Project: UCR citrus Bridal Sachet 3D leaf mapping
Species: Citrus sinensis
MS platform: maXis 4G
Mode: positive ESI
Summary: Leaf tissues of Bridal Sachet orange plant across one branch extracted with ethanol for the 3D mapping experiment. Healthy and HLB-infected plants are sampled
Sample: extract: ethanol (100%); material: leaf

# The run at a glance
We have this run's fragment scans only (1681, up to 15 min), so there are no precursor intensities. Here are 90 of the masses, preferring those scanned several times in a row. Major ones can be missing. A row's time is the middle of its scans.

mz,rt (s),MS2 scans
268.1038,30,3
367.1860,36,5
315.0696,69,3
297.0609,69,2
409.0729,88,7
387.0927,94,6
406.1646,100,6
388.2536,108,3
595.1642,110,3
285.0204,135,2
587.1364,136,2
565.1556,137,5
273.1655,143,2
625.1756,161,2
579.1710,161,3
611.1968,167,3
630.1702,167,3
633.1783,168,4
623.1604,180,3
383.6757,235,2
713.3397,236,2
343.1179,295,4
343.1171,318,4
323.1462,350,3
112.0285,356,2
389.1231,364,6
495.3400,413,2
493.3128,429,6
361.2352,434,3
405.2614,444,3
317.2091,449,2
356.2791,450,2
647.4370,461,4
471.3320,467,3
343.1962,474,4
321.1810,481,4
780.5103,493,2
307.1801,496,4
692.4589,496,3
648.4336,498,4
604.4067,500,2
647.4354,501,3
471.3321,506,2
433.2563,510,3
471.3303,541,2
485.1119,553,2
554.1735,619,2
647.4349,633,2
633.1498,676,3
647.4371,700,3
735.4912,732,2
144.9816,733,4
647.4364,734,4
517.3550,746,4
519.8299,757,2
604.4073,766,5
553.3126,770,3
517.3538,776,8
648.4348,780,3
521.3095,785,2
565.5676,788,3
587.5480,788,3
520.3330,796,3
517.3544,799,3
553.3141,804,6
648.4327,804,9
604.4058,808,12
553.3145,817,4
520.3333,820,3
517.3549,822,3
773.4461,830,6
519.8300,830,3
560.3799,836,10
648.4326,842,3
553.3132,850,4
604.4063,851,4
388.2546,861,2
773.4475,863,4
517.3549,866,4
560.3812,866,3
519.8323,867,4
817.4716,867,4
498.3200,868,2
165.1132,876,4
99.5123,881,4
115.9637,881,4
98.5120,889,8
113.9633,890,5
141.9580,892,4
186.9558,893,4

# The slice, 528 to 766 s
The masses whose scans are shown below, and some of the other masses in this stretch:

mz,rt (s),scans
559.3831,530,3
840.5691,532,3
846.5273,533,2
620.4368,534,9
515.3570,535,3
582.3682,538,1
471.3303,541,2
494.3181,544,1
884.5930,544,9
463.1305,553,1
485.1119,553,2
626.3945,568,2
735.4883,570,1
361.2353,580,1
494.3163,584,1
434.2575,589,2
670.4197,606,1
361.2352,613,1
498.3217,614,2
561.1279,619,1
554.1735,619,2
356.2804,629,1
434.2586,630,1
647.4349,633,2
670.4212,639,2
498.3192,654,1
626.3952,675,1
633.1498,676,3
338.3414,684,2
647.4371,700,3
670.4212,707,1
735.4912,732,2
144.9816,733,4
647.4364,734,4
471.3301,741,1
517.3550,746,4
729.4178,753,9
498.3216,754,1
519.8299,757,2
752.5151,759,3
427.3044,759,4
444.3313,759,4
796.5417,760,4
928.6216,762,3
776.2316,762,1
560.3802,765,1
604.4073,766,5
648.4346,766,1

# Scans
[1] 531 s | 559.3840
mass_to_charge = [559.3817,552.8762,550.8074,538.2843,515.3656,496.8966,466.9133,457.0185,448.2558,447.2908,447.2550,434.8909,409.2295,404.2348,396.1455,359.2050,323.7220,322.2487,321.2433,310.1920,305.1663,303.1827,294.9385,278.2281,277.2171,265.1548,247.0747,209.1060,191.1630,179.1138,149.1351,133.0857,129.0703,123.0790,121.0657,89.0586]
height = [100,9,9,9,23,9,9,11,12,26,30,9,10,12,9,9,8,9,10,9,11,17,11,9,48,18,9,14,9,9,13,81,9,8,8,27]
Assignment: Tentative composition C30H55O9+. This ion alone may not settle the call. Confidence 0.88.
Annotated peaks: 559.3817 C30H55O9+ precursor; 447.2908 C23H43O8+ loss of C7H12O; 447.2550 C22H39O9+ loss of C8H16; 359.2050 C18H31O7+; 321.2433 C20H33O3+; 277.2171 C18H29O2+; 191.1630 C10H23O3+; 133.0857 C6H13O3+; 129.0703 C10H9+; 123.0790 C8H11O+; 121.0657 C8H9O+; 89.0586 C4H9O2+

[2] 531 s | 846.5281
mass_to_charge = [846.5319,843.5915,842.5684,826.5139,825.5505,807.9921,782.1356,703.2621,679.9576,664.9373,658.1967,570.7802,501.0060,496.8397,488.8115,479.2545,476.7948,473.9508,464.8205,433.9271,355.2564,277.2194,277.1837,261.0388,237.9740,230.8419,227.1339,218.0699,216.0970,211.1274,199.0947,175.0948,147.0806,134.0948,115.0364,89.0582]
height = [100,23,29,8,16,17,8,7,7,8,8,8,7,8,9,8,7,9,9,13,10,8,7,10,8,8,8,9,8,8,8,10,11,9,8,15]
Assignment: Neutral losses: HF to 826.5139. Fragments with one fitting formula: 89.0582 C4H9O2+. Possible markers: 89.0582 (polyethylene glycol unit).

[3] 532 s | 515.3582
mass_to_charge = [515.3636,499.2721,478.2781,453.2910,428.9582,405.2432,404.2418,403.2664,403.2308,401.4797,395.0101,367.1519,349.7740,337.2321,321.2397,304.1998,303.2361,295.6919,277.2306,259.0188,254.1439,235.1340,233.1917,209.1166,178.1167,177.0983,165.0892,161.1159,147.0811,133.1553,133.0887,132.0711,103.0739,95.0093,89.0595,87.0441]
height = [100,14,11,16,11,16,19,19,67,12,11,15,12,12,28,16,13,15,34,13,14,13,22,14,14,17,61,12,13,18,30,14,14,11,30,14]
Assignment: Fragments with one fitting formula: 89.0595 C4H9O2+, 87.0441 C4H7O2+. Possible markers: 89.0595 (polyethylene glycol unit).

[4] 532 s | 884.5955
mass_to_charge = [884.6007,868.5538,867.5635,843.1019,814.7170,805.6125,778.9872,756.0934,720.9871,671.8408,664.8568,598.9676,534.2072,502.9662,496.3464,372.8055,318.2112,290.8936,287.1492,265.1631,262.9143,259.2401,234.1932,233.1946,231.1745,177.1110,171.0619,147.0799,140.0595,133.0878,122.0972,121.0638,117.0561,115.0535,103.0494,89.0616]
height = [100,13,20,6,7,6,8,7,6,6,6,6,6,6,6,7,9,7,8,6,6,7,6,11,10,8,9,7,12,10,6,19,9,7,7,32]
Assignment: Neutral losses: NH3 to 867.5635. Fragments with one fitting formula: 122.0972 C8H12N+.

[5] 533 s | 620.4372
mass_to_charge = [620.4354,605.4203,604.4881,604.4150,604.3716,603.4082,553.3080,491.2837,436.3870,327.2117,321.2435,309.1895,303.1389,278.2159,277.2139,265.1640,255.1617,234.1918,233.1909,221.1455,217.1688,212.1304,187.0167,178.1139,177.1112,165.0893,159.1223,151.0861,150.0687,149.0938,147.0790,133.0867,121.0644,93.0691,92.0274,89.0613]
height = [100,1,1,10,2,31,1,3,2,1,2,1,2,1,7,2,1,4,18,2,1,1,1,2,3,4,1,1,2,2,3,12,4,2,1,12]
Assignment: [M+NH4]+ of C32H58O10; best candidate, uncertain: Igepal CA, CC(C)(C)CC(C)(C)c1ccc(OCCOCCOCCOCCOCCOCCOCCOCCOCCO)cc1. Confidence 0.57.
Possible structures for C32H58O10 [M+NH4]+ (probability): Igepal CA, CC(C)(C)CC(C)(C)c1ccc(OCCOCCOCCOCCOCCOCCOCCOCCOCCO)cc1: 0.57; CCCCCCCCc1ccc(OCCOCCOCCOCCOCCOCCOCCOCCOCCO)cc1: 0.13; something else: 0.30
Annotated peaks: 620.4354 C32H62NO10+ precursor; 603.4082 C32H59O10+ loss of NH3; 491.2837 C24H43O10+ loss of C8H19N; 303.1389 C21H19O2+; 277.2139 C18H29O2+; 265.1640 C12H25O6+; 165.0893 C10H13O2+; 147.0790 C10H11O+; 133.0867 C6H13O3+; 121.0644 C8H9O+; 93.0691 C7H9+

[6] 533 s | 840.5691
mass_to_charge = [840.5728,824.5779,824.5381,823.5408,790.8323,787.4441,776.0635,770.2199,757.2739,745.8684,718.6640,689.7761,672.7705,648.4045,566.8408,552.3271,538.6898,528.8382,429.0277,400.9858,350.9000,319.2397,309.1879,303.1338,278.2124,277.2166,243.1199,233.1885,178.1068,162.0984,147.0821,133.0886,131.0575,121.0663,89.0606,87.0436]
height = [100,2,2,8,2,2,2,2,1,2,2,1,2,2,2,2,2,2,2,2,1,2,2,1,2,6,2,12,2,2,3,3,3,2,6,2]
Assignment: Tentative composition C42H82NO15+. The call may need more than this one scan. Confidence 0.67.
Annotated peaks: 840.5728 C42H82NO15+ precursor; 824.5381 C41H78NO15+ loss of CH4; 823.5408 C42H79O15+ loss of NH3; 319.2397 C24H31+; 309.1879 C14H29O7+; 278.2124 C17H28NO2+; 277.2166 C18H29O2+; 243.1199 C12H19O5+; 178.1068 C7H16NO4+; 89.0606 C4H9O2+; 87.0436 C4H7O2+

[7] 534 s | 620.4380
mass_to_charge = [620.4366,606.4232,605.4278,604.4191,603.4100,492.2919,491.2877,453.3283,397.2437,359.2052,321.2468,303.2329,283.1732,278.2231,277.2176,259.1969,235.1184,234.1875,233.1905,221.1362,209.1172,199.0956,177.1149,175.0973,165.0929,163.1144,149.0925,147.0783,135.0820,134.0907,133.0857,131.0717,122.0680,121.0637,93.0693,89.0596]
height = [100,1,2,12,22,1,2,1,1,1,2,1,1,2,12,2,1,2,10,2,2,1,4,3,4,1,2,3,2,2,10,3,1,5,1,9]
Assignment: [M+NH4]+ of C32H58O10; best candidate, uncertain: Igepal CA, CC(C)(C)CC(C)(C)c1ccc(OCCOCCOCCOCCOCCOCCOCCOCCOCCO)cc1. Confidence 0.57. Class: Benzene and substituted derivatives.
Possible structures for C32H58O10 [M+NH4]+ (probability): Igepal CA, CC(C)(C)CC(C)(C)c1ccc(OCCOCCOCCOCCOCCOCCOCCOCCOCCO)cc1: 0.57; CCCCCCCCc1ccc(OCCOCCOCCOCCOCCOCCOCCOCCOCCO)cc1: 0.13; something else: 0.30
Annotated peaks: 620.4366 C32H62NO10+ precursor; 603.4100 C32H59O10+ loss of NH3; 491.2877 C24H43O10+ loss of C8H19N; 397.2437 C18H37O9+; 359.2052 C18H31O7+; 303.2329 C20H31O2+; 283.1732 C12H27O7+; 277.2176 C18H29O2+; 235.1184 C10H19O6+; 221.1362 C10H21O5+; 209.1172 C12H17O3+; 199.0956 C10H15O4+; 175.0973 C8H15O4+; 147.0783 C10H11O+; 133.0857 C6H13O3+; 121.0637 C8H9O+; 93.0693 C7H9+; 89.0596 C4H9O2+

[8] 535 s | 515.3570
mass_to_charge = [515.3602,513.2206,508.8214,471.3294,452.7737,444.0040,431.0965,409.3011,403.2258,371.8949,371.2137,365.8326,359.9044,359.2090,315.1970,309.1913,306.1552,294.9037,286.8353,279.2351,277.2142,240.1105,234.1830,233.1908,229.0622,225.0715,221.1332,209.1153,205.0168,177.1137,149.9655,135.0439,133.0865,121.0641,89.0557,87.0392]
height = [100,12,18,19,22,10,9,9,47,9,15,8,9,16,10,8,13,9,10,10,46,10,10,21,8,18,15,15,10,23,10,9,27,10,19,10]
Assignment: Tentative composition C28H51O8+. This scan alone may not settle the call.

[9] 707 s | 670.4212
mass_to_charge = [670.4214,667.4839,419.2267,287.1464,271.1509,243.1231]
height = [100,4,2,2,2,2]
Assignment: Ion formula C28H64NO16+; adduct and structure open. This ion alone may not settle the call.

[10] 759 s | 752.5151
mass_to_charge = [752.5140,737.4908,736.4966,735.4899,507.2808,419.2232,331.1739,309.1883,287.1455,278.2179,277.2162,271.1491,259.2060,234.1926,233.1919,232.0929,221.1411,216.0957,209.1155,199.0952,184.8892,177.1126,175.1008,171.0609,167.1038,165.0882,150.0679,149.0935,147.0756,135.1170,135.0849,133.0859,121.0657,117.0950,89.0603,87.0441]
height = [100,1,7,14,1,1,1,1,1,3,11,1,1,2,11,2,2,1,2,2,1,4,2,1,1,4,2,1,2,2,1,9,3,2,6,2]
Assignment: [M+NH4]+ of C38H70O13; best candidate, uncertain: CC(C)(C)CC(C)(C)c1ccc(OCCOCCOCCOCCOCCOCCOCCOCCOCCOCCOCCOCCO)cc1. Confidence 0.50.
Possible structures for C38H70O13 [M+NH4]+ (probability): CC(C)(C)CC(C)(C)c1ccc(OCCOCCOCCOCCOCCOCCOCCOCCOCCOCCOCCOCCO)cc1: 0.50; CCCCCCCCc1ccc(OCCOCCOCCOCCOCCOCCOCCOCCOCCOCCOCCOCCO)cc1: 0.15; something else: 0.35
Annotated peaks: 752.5140 C38H74NO13+ precursor; 735.4899 C38H71O13+ loss of NH3; 507.2808 C24H43O11+; 419.2232 C20H35O9+; 331.1739 C16H27O7+; 309.1883 C14H29O7+; 287.1455 C14H23O6+; 277.2162 C18H29O2+; 271.1491 C21H19+; 259.2060 C18H27O+; 209.1155 C12H17O3+; 199.0952 C10H15O4+; 135.1170 C10H15+; 133.0859 C6H13O3+; 121.0657 C8H9O+; 89.0603 C4H9O2+; 87.0441 C4H7O2+

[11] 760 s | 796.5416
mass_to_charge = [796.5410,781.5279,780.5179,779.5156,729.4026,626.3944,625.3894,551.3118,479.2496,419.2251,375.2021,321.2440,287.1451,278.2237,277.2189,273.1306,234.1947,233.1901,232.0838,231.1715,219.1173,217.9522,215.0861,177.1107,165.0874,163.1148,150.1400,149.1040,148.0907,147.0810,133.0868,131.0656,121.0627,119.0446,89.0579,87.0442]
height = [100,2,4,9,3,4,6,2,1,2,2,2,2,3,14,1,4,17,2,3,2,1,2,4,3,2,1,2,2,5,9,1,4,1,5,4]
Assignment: Tentatively Triton X-100.13, CC(C)(C)CC(C)(C)c1ccc(OCCOCCOCCOCCOCCOCCOCCOCCOCCOCCOCCOCCOCCO)cc1 or a related isomer (C40H74O14, [M+NH4]+). Confidence 0.52.
Possible structures for C40H74O14 [M+NH4]+ (probability): Triton X-100.13, CC(C)(C)CC(C)(C)c1ccc(OCCOCCOCCOCCOCCOCCOCCOCCOCCOCCOCCOCCOCCO)cc1: 0.50; CCCCCCCCc1ccc(OCCOCCOCCOCCOCCOCCOCCOCCOCCOCCOCCOCCOCCO)cc1: 0.11; something else: 0.39
Annotated peaks: 796.5410 C40H78NO14+ precursor; 779.5156 C40H75O14+ loss of NH3; 479.2496 C22H39O11+; 419.2251 C20H35O9+; 375.2021 C18H31O8+; 287.1451 C14H23O6+; 273.1306 C13H21O6+; 231.1715 C16H23O+; 219.1173 C17H15+; 215.0861 C17H11+; 147.0810 C10H11O+; 133.0868 C6H13O3+; 89.0579 C4H9O2+; 87.0442 C4H7O2+

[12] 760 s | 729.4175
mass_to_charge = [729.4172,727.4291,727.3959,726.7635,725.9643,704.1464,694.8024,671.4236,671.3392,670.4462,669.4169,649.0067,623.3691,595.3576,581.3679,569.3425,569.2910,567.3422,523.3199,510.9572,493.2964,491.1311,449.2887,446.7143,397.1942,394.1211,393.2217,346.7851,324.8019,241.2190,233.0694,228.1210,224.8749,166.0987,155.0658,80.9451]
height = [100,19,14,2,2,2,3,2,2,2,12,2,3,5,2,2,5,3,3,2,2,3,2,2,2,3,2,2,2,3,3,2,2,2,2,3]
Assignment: Ion formula C36H66KO12+; adduct and structure open. This ion alone may not settle the call.

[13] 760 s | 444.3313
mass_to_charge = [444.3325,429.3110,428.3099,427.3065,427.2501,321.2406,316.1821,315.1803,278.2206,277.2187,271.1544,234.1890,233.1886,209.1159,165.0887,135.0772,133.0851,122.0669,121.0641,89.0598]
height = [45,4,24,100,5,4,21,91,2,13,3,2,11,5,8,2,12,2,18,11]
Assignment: Likely CC(C)(C)CC(C)(C)c1ccc(OCCOCCOCCOCCOCCO)cc1 (C24H42O6, [M+NH4]+). Confidence 0.75.
Possible structures for C24H42O6 [M+NH4]+ (probability): CC(C)(C)CC(C)(C)c1ccc(OCCOCCOCCOCCOCCO)cc1: 0.75; CCCCCC(C)(C)c1ccc(OCCOCCOCCOCCOCCO)cc1: 0.05; something else: 0.20
Annotated peaks: 444.3325 C24H46NO6+ precursor; 427.3065 C24H43O6+ loss of NH3; 315.1803 C16H27O6+ (*c1ccc(OCCOCCOCCOCCOCCO)cc1); 209.1159 C12H17O3+; 121.0641 C8H9O+

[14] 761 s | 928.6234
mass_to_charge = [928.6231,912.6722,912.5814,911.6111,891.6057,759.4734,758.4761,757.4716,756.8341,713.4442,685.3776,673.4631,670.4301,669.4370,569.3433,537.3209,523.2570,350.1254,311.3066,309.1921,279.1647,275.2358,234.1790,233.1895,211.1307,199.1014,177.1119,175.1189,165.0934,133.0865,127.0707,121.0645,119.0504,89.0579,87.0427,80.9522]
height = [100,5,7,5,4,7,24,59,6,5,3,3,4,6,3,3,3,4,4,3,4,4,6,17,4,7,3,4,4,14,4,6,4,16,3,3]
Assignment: Fragments with one fitting formula: 89.0579 C4H9O2+, 87.0427 C4H7O2+. Possible markers: 89.0579 (polyethylene glycol unit).

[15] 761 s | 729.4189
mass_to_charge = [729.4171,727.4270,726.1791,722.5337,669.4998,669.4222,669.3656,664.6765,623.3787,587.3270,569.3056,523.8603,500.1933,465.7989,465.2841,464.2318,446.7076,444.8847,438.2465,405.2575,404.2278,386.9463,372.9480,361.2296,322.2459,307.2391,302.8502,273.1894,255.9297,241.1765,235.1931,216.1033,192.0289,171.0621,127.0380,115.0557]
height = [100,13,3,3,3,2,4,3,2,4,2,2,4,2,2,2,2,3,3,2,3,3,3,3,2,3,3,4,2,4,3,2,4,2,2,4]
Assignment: Tentative composition C36H66KO12+. This ion alone may not settle the call.

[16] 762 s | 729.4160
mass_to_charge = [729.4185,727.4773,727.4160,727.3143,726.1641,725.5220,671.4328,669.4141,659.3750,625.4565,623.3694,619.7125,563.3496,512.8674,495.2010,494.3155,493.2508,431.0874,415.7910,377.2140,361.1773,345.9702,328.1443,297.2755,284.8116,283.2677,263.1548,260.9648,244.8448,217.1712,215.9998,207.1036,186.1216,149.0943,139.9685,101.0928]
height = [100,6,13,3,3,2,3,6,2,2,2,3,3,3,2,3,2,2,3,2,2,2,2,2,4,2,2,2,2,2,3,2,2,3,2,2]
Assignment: Tentative composition C39H62NaO11+. This scan alone may not settle the call.

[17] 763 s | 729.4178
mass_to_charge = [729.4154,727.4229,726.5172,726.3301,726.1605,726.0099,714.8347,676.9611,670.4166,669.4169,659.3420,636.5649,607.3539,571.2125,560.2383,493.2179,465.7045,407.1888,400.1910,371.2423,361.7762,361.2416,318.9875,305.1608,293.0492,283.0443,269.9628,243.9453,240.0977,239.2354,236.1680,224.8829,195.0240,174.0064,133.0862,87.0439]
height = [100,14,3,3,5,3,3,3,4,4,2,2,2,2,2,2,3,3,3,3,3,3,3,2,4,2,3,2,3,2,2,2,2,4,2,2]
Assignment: Tentative composition C39H62NaO11+. This scan alone may not settle the call.

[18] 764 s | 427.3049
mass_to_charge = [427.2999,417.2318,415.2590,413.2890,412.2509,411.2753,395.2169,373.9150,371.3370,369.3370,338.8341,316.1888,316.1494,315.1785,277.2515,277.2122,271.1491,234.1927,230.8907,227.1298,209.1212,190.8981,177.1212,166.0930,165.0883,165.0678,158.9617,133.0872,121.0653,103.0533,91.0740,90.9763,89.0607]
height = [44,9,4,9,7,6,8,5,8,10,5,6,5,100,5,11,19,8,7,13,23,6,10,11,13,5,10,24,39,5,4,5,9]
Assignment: Tentative composition C24H43O6+. Confidence 0.58.
Possible structures for C24H42O6 [M+H]+ (probability): CCCCC(CCC)OCCOCCOCCOCCOCCOc1ccccc1: 0.37; CC(C)(C)CC(C)(C)c1ccc(OCCOCCOCCOCCOCCO)cc1: 0.07; CCCCCCCCOCCOCCOCCOCCOCCOc1ccccc1: 0.05; something else: 0.51
Annotated peaks: 427.2999 C24H43O6+ precursor; 413.2890 C23H41O6+ loss of CH2; 411.2753 C23H39O6+ loss of CH4; 315.1785 C16H27O6+ loss of C8H16; 277.2515 C19H33O+ loss of C5H10O5; 165.0678 C13H9+; 121.0653 C8H9O+; 103.0533 C8H7+; 91.0740 C4H11O2+

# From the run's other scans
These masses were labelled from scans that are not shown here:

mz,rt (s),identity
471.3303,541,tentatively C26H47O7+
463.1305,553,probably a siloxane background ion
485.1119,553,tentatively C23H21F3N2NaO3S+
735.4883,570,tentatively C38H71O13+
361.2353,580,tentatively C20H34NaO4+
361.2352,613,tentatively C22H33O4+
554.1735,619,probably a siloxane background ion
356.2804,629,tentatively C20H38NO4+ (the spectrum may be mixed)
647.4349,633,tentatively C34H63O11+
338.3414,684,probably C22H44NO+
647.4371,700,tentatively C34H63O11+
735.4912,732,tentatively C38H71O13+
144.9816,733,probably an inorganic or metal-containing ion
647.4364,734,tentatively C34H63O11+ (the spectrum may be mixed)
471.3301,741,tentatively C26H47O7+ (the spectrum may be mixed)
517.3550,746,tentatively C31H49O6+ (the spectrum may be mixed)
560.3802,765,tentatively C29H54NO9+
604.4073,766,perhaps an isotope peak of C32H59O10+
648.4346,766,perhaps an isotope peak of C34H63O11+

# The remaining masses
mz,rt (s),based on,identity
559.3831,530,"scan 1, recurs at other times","tentatively C30H55O9+ (perhaps background, or a peak's tail)"
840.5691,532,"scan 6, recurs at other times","tentatively C42H82NO15+ (perhaps background, or a peak's tail)"
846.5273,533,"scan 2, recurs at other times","unknown (perhaps background, or a peak's tail)"
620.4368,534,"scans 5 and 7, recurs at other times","tentatively Igepal CA, C32H58O10 [M+NH4]+, usually a lab contaminant (perhaps background, or a peak's tail)"
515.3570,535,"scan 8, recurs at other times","tentatively C28H51O8+ (perhaps background, or a peak's tail)"
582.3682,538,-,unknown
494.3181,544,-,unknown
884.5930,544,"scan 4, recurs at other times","unknown (perhaps background, or a peak's tail)"
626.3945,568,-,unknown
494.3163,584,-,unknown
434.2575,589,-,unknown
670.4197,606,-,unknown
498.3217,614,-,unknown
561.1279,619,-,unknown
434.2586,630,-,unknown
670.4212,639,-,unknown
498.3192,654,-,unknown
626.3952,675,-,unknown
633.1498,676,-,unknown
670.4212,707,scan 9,probably C28H64NO16+
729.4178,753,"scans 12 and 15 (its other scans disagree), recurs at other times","probably C36H66KO12+ (perhaps background, or a peak's tail)"
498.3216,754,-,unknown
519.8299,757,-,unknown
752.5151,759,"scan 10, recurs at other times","tentatively CC(C)(C)CC(C)(C)c1ccc(OCCOCCOCCOCCOCCOCCOCCOCCOCCOCCOCCOCCO)cc1, C38H70O13 [M+NH4]+, usually a lab contaminant (perhaps background, or a peak's tail)"
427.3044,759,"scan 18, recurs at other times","tentatively C24H43O6+ (perhaps background, or a peak's tail)"
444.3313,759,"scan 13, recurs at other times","likely CC(C)(C)CC(C)(C)c1ccc(OCCOCCOCCOCCOCCO)cc1, C24H42O6 [M+NH4]+, usually a lab contaminant (perhaps background, or a peak's tail)"
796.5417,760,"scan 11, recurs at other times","tentatively Triton X-100.13 or an isomer, C40H74O14 [M+NH4]+, usually a lab contaminant (perhaps background, or a peak's tail)"
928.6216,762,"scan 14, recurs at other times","unknown (perhaps background, or a peak's tail)"
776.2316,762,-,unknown